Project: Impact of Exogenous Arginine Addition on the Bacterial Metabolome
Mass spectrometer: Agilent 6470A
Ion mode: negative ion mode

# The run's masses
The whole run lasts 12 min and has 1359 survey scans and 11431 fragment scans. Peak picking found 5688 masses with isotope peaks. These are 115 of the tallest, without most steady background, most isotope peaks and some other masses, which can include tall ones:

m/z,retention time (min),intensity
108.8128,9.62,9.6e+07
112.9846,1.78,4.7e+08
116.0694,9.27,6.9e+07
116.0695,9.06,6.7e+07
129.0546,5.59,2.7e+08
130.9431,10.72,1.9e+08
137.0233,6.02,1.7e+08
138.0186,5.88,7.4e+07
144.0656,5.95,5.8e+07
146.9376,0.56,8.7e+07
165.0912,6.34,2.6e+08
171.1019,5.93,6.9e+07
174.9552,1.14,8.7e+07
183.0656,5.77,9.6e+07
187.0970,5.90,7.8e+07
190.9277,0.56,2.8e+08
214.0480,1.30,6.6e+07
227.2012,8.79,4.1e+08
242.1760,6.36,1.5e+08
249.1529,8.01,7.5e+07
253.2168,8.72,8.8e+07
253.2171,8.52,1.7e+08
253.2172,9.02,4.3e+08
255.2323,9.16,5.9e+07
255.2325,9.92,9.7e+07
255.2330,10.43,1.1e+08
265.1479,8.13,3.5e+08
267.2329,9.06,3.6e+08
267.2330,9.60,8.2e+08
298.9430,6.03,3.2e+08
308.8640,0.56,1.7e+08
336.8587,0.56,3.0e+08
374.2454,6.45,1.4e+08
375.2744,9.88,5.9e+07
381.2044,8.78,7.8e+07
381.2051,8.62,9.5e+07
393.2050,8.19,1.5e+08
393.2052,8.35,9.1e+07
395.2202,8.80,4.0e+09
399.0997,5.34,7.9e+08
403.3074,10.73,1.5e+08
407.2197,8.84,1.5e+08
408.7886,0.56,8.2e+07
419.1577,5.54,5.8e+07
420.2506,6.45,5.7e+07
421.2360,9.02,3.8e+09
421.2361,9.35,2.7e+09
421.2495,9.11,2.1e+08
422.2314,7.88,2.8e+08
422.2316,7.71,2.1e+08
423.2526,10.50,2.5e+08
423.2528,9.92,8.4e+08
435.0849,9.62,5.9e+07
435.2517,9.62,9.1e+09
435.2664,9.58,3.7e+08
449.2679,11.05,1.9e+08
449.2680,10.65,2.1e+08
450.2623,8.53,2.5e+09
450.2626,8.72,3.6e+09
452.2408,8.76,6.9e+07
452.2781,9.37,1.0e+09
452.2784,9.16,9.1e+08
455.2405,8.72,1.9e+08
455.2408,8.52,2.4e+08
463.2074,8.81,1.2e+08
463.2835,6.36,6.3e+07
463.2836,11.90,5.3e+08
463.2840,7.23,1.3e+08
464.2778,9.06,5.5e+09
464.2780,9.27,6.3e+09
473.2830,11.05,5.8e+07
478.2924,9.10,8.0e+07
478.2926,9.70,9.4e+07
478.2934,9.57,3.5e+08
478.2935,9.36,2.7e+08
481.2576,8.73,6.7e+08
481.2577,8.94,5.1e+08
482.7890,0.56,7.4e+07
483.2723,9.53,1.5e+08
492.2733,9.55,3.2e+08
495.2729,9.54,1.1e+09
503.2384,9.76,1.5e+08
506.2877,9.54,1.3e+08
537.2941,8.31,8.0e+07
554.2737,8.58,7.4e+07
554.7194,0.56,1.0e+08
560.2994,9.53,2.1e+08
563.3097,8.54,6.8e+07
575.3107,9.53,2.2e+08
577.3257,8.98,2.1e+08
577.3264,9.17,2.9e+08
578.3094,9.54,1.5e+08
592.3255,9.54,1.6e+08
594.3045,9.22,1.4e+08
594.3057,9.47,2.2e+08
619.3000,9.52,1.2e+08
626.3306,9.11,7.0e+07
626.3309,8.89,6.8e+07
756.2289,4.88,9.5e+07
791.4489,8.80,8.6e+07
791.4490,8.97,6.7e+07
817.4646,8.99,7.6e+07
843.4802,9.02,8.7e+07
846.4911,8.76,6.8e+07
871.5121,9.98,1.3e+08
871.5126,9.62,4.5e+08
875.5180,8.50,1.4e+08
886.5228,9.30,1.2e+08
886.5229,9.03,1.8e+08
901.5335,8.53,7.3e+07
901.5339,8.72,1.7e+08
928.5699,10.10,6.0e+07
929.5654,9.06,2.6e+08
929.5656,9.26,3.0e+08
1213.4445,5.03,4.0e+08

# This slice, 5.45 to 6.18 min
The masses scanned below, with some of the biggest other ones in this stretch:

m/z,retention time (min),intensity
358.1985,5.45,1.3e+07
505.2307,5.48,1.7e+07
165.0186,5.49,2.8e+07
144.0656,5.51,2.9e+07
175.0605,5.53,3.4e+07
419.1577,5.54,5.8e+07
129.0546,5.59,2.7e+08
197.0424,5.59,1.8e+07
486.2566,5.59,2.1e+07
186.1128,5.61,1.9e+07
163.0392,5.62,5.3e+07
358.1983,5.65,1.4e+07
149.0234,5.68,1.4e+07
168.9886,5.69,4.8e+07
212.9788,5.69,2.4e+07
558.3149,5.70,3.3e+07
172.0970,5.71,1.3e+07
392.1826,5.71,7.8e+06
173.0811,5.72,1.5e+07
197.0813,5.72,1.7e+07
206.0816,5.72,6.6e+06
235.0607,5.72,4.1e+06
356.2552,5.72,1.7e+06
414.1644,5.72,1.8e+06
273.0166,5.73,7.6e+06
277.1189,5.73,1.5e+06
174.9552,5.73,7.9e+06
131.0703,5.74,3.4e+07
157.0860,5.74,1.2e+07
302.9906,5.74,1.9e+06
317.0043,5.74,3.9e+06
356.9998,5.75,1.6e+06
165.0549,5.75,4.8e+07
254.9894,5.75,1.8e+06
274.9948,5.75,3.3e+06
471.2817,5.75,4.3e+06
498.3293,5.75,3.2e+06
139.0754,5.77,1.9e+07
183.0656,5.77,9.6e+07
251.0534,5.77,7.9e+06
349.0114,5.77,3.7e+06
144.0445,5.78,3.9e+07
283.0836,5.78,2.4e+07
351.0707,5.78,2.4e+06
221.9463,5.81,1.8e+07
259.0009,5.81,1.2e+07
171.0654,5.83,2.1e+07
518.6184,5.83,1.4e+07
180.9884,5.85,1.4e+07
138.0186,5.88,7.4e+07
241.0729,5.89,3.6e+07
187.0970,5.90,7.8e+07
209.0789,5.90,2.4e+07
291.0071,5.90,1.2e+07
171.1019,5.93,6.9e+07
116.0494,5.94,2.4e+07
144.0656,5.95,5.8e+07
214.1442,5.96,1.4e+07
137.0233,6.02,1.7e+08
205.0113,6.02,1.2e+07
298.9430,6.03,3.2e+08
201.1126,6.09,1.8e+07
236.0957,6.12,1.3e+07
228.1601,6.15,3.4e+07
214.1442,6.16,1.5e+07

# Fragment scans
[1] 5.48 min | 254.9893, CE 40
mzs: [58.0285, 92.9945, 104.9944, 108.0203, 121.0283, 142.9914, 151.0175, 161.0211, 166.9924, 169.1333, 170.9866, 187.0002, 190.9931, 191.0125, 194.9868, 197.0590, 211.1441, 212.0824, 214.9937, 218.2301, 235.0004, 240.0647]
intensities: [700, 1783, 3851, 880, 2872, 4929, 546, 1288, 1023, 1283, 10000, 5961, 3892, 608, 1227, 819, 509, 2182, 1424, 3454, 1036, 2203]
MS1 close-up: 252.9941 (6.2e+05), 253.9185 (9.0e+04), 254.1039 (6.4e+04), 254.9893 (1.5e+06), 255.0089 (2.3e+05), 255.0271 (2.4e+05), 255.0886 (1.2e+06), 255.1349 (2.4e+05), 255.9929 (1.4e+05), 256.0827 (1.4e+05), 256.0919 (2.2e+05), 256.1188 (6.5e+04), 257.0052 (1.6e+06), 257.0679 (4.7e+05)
Tentative composition C6H2F7O3-. The spectrum may be mixed.
Peak formulas, by exact mass:
- 194.9868 = C4HF6O2- (loss of C2HFO)
- 190.9931 = C5HF6O- (loss of CHFO2)
- 142.9914 = C4F5-
- 104.9944 = C4F3-
- 92.9945 = C3F3-

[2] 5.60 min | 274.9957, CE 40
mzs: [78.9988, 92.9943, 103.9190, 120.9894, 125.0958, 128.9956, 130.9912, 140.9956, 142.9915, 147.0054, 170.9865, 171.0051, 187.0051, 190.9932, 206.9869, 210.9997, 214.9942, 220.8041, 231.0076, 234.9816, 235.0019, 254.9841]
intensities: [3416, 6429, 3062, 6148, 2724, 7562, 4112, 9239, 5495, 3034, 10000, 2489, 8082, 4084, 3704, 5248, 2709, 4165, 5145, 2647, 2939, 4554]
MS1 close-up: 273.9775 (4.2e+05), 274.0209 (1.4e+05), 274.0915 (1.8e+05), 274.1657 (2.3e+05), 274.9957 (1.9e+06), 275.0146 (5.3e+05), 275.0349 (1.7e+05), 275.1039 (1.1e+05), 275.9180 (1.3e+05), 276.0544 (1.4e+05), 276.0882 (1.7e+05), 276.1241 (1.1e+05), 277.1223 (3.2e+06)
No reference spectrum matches. No formula scored well.

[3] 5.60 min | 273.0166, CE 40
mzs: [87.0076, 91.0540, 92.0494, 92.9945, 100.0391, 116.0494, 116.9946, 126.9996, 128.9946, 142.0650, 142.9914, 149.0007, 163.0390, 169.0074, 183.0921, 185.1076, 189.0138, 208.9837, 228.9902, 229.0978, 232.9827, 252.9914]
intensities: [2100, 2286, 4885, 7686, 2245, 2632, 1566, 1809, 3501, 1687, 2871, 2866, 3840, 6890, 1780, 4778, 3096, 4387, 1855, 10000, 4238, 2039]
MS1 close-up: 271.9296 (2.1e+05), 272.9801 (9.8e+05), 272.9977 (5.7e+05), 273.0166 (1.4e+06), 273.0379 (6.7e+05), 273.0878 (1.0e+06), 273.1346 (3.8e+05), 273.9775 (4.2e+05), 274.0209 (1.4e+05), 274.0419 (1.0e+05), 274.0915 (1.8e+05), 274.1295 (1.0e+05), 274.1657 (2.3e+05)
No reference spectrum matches. No formula scored well. The spectrum may be mixed.

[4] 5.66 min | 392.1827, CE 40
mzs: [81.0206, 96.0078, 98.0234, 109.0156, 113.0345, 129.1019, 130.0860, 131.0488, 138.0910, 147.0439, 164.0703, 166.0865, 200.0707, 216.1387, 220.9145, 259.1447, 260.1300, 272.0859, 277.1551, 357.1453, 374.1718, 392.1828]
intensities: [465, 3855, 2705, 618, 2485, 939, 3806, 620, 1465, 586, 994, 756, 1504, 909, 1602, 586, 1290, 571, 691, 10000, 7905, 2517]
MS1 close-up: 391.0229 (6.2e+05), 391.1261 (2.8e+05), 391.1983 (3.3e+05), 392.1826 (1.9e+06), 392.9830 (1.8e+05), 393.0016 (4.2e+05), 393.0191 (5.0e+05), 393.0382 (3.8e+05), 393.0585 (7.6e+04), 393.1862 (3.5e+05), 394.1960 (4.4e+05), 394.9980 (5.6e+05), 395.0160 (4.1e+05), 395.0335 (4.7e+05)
Tentatively Asp-Phe-Ile, CCC(C)C(NC(=O)C(Cc1ccccc1)NC(=O)C(N)CC(=O)O)C(=O)O or a related isomer (C19H27N3O6, [M-H]-).
Peak formulas, by exact mass:
- 392.1828 = C19H26N3O6- precursor
- 374.1718 = C19H24N3O5- (loss of H2O)
- 357.1453 = C19H21N2O5- (loss of H2O + NH3)
- 277.1551 = C15H21N2O3-
- 272.0859 = C10H14N3O6-
- 260.1300 = C18H16N2-•
- 259.1447 = C15H19N2O2-
- 216.1387 = C14H18NO-
- 200.0707 = C12H10NO2-
- 166.0865 = C9H12NO2-
- 164.0703 = C9H10NO2-
- 147.0439 = C9H7O2-
- 138.0910 = C8H12NO-
- 131.0488 = C9H7O-
- 130.0860 = C6H12NO2-
- 129.1019 = C6H13N2O-
- 113.0345 = C4H5N2O2-
- 98.0234 = C4H4NO2-
- 96.0078 = C4H2NO2-

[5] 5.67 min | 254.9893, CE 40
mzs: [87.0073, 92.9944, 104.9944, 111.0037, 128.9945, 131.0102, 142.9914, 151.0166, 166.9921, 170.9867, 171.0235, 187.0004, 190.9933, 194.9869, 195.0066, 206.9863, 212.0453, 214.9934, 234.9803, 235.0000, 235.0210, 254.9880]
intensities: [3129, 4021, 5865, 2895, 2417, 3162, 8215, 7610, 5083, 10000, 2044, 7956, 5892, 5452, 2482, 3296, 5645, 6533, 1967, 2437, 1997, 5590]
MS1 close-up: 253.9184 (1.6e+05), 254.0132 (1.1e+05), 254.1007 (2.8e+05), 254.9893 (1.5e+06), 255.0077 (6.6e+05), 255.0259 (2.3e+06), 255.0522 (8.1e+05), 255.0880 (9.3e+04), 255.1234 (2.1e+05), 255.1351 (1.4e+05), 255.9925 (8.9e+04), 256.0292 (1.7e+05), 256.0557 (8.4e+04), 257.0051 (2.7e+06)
Tentative composition C6H2F7O3-. This scan alone may not settle the call. The spectrum may be mixed.
Peak formulas, by exact mass:
- 254.9880 = C6H2F7O3- precursor
- 206.9863 = C5HF6O2- (loss of CHFO)
- 194.9869 = C4HF6O2- (loss of C2HFO)
- 190.9933 = C5HF6O- (loss of CHFO2)
- 142.9914 = C4F5-
- 131.0102 = C6H2F3-
- 104.9944 = C4F3-
- 92.9944 = C3F3-

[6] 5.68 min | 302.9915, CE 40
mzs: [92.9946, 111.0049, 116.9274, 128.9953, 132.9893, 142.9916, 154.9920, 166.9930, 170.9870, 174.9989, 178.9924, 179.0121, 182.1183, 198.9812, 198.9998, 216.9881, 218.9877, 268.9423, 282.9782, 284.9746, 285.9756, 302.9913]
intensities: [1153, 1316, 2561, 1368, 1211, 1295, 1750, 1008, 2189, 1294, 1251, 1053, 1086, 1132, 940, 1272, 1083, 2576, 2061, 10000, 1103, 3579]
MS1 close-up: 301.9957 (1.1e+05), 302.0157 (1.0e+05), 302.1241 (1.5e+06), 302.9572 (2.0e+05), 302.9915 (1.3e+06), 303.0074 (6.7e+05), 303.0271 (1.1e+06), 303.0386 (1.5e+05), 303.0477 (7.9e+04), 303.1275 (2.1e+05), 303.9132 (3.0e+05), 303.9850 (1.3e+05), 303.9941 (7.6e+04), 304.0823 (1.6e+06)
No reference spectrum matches. No formula scored well. The spectrum may be mixed.

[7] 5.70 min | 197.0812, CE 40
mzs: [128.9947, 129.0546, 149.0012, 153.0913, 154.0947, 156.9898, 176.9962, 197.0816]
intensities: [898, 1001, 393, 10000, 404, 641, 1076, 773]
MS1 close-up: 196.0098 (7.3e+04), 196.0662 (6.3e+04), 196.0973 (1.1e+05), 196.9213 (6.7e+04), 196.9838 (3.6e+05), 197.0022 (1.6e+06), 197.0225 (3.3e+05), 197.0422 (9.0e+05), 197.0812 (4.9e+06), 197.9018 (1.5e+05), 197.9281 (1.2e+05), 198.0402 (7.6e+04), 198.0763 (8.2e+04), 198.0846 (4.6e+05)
Ion C10H13O4-, likely [M-H]- of C10H14O4; structure open.
Ranked candidates for C10H14O4 [M-H]-:
- Camphanic acid, CC12CCC(C(=O)O)(OC1=O)C2(C)C: 22%
- other: 78%
Peak formulas, by exact mass:
- 197.0816 = C10H13O4- precursor
- 153.0913 = C9H13O2- (loss of CO2)
- 129.0546 = C6H9O3- (loss of C4H4O)

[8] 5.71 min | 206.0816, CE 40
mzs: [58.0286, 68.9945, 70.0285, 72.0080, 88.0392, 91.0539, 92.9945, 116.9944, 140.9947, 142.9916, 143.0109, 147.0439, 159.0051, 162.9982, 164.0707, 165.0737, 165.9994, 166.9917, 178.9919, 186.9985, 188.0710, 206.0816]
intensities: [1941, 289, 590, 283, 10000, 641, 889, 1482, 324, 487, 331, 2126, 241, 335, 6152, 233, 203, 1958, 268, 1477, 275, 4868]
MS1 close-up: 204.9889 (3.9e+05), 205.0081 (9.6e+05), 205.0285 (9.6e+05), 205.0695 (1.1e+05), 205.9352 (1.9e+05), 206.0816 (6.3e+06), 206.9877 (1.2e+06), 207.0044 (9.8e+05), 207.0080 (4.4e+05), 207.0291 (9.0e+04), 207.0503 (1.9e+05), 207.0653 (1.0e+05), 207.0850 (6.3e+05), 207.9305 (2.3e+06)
Ion C11H12NO3-, likely [M-H]- of C11H13NO3; structure open.
Ranked candidates for C11H13NO3 [M-H]-:
- N-acetylphenylalanine, CC(=O)NC(Cc1ccccc1)C(=O)O: 32%
- other: 68%
Peak formulas, by exact mass:
- 206.0816 = C11H12NO3- precursor
- 164.0707 = C9H10NO2- (loss of C2H2O)
- 147.0439 = C9H7O2- (loss of C2H5NO)
- 91.0539 = C7H7-
- 88.0392 = C3H6NO2-
- 70.0285 = C3H4NO-
- 58.0286 = C2H4NO-

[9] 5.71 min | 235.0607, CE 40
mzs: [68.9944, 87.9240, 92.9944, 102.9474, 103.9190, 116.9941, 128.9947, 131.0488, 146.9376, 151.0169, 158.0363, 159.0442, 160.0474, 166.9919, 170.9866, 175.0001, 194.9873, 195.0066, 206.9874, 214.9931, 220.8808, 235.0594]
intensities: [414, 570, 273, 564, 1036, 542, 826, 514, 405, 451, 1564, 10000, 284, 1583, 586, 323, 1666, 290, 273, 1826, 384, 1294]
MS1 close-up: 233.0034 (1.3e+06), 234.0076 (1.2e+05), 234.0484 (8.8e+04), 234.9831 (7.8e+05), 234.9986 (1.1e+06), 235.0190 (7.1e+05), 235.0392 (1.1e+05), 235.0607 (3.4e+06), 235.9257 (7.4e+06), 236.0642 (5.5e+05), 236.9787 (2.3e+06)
Composition C12H11O5-; not identified further.
Peak formulas, by exact mass:
- 235.0594 = C12H11O5- precursor
- 159.0442 = C10H7O2- (loss of C2H4O3)
- 158.0363 = C10H6O2-•
- 131.0488 = C9H7O-

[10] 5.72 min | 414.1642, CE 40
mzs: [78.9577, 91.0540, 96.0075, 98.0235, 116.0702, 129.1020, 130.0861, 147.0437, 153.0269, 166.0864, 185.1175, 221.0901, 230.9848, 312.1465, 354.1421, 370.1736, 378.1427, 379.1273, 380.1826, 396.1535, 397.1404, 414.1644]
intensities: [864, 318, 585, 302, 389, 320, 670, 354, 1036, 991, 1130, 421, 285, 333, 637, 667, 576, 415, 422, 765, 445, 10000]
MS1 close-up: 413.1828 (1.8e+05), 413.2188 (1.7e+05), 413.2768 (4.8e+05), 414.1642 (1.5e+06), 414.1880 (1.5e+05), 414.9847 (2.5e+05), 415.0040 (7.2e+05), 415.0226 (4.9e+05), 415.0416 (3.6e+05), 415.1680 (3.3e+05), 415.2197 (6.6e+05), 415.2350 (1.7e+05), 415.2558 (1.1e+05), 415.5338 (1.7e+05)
Elutes with scan 4, and the two masses fit one molecule, C19H27N3O6, as [M-H]- there and [M+Na-2H]- here. Tentatively Asp-Phe-Ile, CCC(C)C(NC(=O)C(Cc1ccccc1)NC(=O)C(N)CC(=O)O)C(=O)O or a related isomer (C19H27N3O6, [M+Na-2H]-). This ion alone may not settle the call.
Peak formulas, by exact mass:
- 414.1644 = C19H25N3NaO6- precursor
- 396.1535 = C19H23N3NaO5- (loss of H2O)
- 370.1736 = C18H25N3NaO4- (loss of CO2)
- 354.1421 = C17H21N3NaO4- (loss of C2H4O2)
- 312.1465 = C18H20N2O3-•
- 221.0901 = C9H14N2NaO3-
- 185.1175 = C10H17O3-
- 166.0864 = C9H12NO2-
- 153.0269 = C4H6N2NaO3-
- 147.0437 = C9H7O2-
- 130.0861 = C6H12NO2-
- 129.1020 = C6H13N2O-
- 116.0702 = C5H10NO2-
- 98.0235 = C4H4NO2-
- 96.0075 = C4H2NO2-
- 91.0540 = C7H7-

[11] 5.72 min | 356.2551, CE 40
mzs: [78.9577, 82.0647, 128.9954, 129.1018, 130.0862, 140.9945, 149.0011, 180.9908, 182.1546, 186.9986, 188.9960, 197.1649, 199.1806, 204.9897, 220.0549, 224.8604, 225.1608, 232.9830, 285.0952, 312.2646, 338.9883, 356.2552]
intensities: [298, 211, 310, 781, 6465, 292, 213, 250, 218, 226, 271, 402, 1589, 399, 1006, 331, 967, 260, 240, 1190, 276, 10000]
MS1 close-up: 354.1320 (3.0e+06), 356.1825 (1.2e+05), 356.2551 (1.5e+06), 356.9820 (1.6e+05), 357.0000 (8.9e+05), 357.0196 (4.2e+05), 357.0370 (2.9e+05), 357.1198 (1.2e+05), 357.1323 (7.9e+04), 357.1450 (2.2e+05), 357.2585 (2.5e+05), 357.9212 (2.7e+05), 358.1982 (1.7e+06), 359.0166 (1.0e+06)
Ion C18H34N3O4-, likely [M-H]- of C18H35N3O4; structure open.
Peak formulas, by exact mass:
- 356.2552 = C18H34N3O4- precursor
- 312.2646 = C17H34N3O2- (loss of CO2)
- 225.1608 = C12H21N2O2-
- 199.1806 = C11H23N2O-
- 197.1649 = C11H21N2O-
- 130.0862 = C6H12NO2-
- 129.1018 = C6H13N2O-

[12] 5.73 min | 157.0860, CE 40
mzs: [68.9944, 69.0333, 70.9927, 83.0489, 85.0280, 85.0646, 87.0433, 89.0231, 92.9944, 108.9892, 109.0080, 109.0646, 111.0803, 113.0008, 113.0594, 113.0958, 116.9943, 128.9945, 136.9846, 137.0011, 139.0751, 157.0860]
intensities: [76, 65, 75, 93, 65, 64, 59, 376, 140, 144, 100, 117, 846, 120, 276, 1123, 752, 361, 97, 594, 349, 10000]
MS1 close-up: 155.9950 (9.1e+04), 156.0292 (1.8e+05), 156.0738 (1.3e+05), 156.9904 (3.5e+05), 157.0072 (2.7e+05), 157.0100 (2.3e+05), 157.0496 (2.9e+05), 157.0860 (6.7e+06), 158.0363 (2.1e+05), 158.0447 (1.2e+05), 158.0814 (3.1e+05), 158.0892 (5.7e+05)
Composition C8H13O3-; not identified further.
Peak formulas, by exact mass:
- 157.0860 = C8H13O3- precursor
- 139.0751 = C8H11O2- (loss of H2O)
- 113.0958 = C7H13O- (loss of CO2)
- 113.0594 = C6H9O2- (loss of C2H4O)
- 111.0803 = C7H11O- (loss of CH2O2)
- 109.0646 = C7H9O- (loss of CH4O2)
- 89.0231 = C3H5O3- (loss of C5H8)
- 85.0646 = C5H9O- (loss of C3H4O2)
- 85.0280 = C4H5O2- (loss of C4H8O)
- 83.0489 = C5H7O- (loss of C3H6O2)
- 69.0333 = C4H5O- (loss of C4H8O2)

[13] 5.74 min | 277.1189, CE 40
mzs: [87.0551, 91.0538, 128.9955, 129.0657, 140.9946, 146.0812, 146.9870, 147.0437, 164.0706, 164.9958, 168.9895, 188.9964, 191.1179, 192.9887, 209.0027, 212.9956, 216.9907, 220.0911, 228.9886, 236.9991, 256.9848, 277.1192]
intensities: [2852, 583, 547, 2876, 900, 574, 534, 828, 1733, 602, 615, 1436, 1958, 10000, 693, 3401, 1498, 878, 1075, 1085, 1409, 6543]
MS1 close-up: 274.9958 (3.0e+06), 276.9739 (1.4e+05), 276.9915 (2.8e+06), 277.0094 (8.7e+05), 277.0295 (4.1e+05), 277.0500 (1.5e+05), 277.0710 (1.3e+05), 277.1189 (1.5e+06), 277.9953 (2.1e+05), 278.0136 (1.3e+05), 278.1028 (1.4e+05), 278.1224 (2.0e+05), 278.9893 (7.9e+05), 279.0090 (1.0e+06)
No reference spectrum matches. No formula scored well. The spectrum may be mixed.

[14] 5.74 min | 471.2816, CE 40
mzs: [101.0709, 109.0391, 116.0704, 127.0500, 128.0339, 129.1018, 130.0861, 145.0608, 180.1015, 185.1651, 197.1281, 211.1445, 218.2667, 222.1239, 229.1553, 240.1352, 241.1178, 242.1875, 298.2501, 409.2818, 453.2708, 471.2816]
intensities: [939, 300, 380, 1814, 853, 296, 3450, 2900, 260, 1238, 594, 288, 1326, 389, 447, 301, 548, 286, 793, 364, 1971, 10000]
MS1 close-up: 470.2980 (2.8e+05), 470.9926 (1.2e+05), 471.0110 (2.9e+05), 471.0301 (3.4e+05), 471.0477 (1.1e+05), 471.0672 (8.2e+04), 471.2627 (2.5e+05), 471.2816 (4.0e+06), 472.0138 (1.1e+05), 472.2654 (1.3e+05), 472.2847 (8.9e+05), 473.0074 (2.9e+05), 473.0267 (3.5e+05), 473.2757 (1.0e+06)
Ion C22H39N4O7-, likely [M-H]- of C22H40N4O7; structure open.
Peak formulas, by exact mass:
- 471.2816 = C22H39N4O7- precursor
- 453.2708 = C22H37N4O6- (loss of H2O)
- 409.2818 = C21H37N4O4- (loss of CH2O3)
- 241.1178 = C11H17N2O4-
- 229.1553 = C11H21N2O3-
- 222.1239 = C11H16N3O2-
- 211.1445 = C11H19N2O2-
- 197.1281 = C10H17N2O2-
- 185.1651 = C10H21N2O-
- 180.1015 = C10H14NO2-
- 145.0608 = C5H9N2O3-
- 130.0861 = C6H12NO2-
- 129.1018 = C6H13N2O-
- 128.0339 = C5H6NO3-
- 127.0500 = C5H7N2O2-
- 116.0704 = C5H10NO2-
- 109.0391 = C5H5N2O-
- 101.0709 = C4H9N2O-

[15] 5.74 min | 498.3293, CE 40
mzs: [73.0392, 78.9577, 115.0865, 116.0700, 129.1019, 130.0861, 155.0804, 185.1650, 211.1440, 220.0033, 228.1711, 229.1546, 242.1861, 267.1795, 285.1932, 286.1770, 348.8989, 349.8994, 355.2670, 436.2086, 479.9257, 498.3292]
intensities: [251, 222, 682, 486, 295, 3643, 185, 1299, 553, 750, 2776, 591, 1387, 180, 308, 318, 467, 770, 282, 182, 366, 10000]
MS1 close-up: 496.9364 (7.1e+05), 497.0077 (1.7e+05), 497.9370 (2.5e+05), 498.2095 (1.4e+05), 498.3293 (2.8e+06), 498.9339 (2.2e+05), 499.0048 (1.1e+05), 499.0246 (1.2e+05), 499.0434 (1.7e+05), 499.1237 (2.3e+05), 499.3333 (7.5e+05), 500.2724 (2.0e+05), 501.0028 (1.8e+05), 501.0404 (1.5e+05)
Ion C24H44N5O6-, likely [M-H]- of C24H45N5O6; structure open. Class: Polypeptides.
Peak formulas, by exact mass:
- 498.3292 = C24H44N5O6- precursor
- 355.2670 = C18H35N4O3-
- 242.1861 = C12H24N3O2-
- 229.1546 = C11H21N2O3-
- 228.1711 = C11H22N3O2-
- 211.1440 = C11H19N2O2-
- 185.1650 = C10H21N2O-
- 130.0861 = C6H12NO2-
- 129.1019 = C6H13N2O-
- 115.0865 = C5H11N2O-

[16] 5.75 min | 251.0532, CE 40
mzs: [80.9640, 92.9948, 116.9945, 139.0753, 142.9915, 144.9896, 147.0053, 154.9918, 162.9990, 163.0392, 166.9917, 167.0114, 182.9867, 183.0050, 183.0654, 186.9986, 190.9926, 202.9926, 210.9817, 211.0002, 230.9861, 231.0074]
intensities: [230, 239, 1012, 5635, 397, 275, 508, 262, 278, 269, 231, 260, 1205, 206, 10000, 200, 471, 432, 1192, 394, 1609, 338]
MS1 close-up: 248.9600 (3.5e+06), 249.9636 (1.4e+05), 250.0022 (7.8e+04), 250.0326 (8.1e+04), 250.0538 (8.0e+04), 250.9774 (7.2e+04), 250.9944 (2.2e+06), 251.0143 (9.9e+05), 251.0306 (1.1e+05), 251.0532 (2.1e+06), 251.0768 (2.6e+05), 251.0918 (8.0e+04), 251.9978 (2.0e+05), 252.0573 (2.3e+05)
Composition C10H12NaO6-; not identified further. This ion alone may not settle the call.
Peak formulas, by exact mass:
- 183.0654 = C9H11O4- (loss of CHNaO2)
- 147.0053 = C6H4NaO3-
- 139.0753 = C8H11O2-

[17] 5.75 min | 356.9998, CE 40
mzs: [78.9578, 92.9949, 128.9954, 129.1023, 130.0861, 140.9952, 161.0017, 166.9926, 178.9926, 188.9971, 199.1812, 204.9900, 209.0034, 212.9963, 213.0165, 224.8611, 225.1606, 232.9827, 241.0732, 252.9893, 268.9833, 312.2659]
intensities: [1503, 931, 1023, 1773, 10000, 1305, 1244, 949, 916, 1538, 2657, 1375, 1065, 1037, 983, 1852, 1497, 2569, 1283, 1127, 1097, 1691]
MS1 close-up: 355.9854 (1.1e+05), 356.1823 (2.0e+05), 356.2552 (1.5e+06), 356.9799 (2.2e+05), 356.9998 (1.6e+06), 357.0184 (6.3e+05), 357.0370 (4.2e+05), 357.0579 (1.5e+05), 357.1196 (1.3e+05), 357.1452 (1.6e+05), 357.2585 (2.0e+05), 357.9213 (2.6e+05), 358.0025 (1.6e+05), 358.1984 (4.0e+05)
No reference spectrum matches. Ranked ion formulas (unconfirmed): C7H11N4O9P2-, score 0.10. The spectrum may be mixed.

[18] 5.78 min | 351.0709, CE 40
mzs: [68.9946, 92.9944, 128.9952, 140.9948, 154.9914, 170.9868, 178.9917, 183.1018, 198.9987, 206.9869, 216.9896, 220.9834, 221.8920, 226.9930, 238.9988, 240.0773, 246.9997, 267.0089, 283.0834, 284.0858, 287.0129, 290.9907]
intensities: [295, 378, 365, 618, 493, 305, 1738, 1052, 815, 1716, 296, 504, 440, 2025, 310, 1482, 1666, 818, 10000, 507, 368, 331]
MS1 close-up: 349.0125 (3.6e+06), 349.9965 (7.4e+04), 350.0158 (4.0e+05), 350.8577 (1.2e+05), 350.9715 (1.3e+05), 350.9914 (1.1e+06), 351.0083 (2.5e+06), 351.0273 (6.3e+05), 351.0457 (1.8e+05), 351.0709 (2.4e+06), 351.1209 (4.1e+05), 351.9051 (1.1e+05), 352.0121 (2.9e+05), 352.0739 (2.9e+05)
Ion C15H12N4NaO5-, likely [M-H+HCOONa]- of C14H12N4O3; structure open. This ion alone may not settle the call. The spectrum may be mixed.
Peak formulas, by exact mass:
- 283.0834 = C14H11N4O3- (loss of CHNaO2)
- 240.0773 = C13H10N3O2-

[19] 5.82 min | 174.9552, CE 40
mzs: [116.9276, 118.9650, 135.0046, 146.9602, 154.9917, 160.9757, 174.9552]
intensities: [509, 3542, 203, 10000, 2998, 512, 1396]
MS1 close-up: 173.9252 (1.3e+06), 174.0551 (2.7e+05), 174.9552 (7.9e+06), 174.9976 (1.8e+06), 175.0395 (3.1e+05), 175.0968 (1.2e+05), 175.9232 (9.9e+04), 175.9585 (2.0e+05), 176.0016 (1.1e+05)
Reads as inorganic or metal-containing ion.

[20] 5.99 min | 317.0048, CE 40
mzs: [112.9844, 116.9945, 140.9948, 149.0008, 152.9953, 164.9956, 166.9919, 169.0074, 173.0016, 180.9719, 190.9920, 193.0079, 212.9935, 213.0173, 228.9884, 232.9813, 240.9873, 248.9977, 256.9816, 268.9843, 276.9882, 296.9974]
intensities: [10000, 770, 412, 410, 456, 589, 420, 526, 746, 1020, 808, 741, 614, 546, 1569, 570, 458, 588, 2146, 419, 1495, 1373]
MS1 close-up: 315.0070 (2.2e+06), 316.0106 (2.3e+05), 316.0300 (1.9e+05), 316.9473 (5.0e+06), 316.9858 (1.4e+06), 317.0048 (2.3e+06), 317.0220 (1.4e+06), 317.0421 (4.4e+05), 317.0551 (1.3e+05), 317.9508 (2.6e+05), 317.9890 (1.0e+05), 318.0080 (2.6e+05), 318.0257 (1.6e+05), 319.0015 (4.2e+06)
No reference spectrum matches. No formula scored well. The spectrum may be mixed.

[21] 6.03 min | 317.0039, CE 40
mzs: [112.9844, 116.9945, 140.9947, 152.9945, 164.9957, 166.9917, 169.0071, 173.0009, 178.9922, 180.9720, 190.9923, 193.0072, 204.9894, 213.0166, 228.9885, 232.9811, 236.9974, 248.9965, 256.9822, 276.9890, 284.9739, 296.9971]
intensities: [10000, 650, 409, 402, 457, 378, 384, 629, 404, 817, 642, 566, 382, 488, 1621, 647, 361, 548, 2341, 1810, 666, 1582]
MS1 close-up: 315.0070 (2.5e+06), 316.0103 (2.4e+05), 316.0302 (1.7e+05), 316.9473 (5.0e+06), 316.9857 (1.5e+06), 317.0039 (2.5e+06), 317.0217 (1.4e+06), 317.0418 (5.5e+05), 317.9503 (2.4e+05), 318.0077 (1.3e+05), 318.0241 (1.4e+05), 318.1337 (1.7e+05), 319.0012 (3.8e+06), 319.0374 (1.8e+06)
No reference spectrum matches. No formula scored well. The spectrum may be mixed.

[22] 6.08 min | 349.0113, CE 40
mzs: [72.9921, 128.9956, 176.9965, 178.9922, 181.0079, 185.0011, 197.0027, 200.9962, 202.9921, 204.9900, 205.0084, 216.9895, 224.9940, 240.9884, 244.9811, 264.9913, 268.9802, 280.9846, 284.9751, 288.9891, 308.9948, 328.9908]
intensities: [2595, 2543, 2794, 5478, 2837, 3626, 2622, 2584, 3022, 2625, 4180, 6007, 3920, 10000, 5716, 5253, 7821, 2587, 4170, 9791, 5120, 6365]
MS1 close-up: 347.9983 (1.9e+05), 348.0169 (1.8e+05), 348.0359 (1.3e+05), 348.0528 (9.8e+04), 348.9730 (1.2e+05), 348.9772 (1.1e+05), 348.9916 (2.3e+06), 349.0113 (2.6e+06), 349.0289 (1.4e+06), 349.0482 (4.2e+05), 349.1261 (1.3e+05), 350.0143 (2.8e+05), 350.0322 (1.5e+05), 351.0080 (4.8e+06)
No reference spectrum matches. No formula scored well. Precursor loses C2H4O2 to 288.9891. The spectrum may be mixed.

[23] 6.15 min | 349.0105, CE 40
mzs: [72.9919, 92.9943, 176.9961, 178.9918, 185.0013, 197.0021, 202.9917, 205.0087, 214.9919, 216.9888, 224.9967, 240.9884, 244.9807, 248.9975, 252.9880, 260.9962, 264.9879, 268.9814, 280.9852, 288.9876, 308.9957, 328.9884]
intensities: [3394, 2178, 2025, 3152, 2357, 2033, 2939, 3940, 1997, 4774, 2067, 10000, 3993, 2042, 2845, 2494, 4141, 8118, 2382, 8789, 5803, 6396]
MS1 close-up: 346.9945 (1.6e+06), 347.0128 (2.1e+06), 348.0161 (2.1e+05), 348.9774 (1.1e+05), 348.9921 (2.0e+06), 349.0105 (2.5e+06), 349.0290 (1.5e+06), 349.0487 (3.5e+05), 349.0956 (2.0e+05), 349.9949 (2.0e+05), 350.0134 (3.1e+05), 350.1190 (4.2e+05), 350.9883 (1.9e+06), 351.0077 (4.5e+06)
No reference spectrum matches. No formula scored well. Precursor loses C2H4O2 to 288.9876. The spectrum may be mixed.

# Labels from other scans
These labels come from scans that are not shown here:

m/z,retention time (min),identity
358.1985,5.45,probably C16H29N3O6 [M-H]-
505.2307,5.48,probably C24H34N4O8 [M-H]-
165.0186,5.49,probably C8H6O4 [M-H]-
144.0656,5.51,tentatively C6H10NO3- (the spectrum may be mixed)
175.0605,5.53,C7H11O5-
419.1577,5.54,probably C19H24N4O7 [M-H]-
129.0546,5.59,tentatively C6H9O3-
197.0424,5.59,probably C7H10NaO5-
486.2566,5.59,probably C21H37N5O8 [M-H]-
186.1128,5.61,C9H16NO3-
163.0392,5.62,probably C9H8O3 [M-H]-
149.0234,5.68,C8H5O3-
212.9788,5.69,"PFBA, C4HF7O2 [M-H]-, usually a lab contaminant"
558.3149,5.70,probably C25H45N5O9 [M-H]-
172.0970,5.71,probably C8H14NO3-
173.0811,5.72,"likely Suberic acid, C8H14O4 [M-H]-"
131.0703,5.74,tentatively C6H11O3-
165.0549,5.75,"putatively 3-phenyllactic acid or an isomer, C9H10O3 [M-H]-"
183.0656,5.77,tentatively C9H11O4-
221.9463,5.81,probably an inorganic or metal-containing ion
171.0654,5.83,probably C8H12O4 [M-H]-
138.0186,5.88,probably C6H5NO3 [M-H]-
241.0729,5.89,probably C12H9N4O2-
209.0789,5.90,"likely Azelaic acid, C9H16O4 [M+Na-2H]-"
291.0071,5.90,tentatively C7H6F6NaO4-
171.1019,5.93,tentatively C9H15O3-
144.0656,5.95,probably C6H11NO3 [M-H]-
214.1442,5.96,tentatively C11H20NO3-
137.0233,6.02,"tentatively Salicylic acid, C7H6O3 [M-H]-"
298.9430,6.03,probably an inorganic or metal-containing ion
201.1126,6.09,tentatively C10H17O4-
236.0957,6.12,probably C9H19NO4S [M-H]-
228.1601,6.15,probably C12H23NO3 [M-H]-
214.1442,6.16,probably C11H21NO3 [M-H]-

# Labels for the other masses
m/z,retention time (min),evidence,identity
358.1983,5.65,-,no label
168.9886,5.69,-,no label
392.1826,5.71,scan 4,"tentatively Asp-Phe-Ile or an isomer, C19H27N3O6 [M-H]-"
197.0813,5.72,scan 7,probably C10H14O4 [M-H]-
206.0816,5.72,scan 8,probably C11H13NO3 [M-H]-
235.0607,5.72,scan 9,C12H11O5-
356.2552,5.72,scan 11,probably C18H35N3O4 [M-H]-
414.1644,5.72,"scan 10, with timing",probably [M+Na-2H]- of the molecule that gives 392.1826 (tentatively Asp-Phe-Ile or an isomer)
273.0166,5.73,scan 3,no label
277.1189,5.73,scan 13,no label
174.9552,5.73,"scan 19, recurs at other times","probably an inorganic or metal-containing ion (perhaps background, or a peak's tail)"
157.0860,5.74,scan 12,C8H13O3-
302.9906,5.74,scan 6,no label
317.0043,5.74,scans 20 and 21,no label
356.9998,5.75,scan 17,no label
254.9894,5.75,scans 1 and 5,tentatively C6H2F7O3- (the spectrum may be mixed)
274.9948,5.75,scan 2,no label
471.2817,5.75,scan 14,probably C22H40N4O7 [M-H]-
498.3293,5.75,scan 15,probably C24H45N5O6 [M-H]-
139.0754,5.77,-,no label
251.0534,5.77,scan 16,probably C10H12NaO6-
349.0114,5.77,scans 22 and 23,no label
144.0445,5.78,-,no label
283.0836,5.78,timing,probably [M-H]- of the molecule that gives 351.0707 (C14H12N4O3)
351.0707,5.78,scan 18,probably C14H12N4O3 [M-H+HCOONa]- (the spectrum may be mixed)
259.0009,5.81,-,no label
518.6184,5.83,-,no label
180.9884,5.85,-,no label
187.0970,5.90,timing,probably [M-H]- of the molecule that gives 209.0789 (likely Azelaic acid)
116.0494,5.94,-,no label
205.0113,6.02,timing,probably [M-H+HCOONa]- of the molecule that gives 137.0233 (tentatively Salicylic acid)

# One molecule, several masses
- At 5.71 min, 2 masses probably come from one molecule, tentatively Asp-Phe-Ile or an isomer (C19H27N3O6): 392.1826 [M-H]- and 414.1644 [M+Na-2H]-.
- At 5.78 min, 2 masses probably come from one molecule, C14H12N4O3: 351.0707 [M-H+HCOONa]- and 283.0836 [M-H]-.
- At 5.90 min, 2 masses probably come from one molecule, likely Azelaic acid (C9H16O4): 209.0789 [M+Na-2H]- and 187.0970 [M-H]-.
- At 6.02 min, 2 masses probably come from one molecule, tentatively Salicylic acid (C7H6O3): 137.0233 [M-H]- and 205.0113 [M-H+HCOONa]-.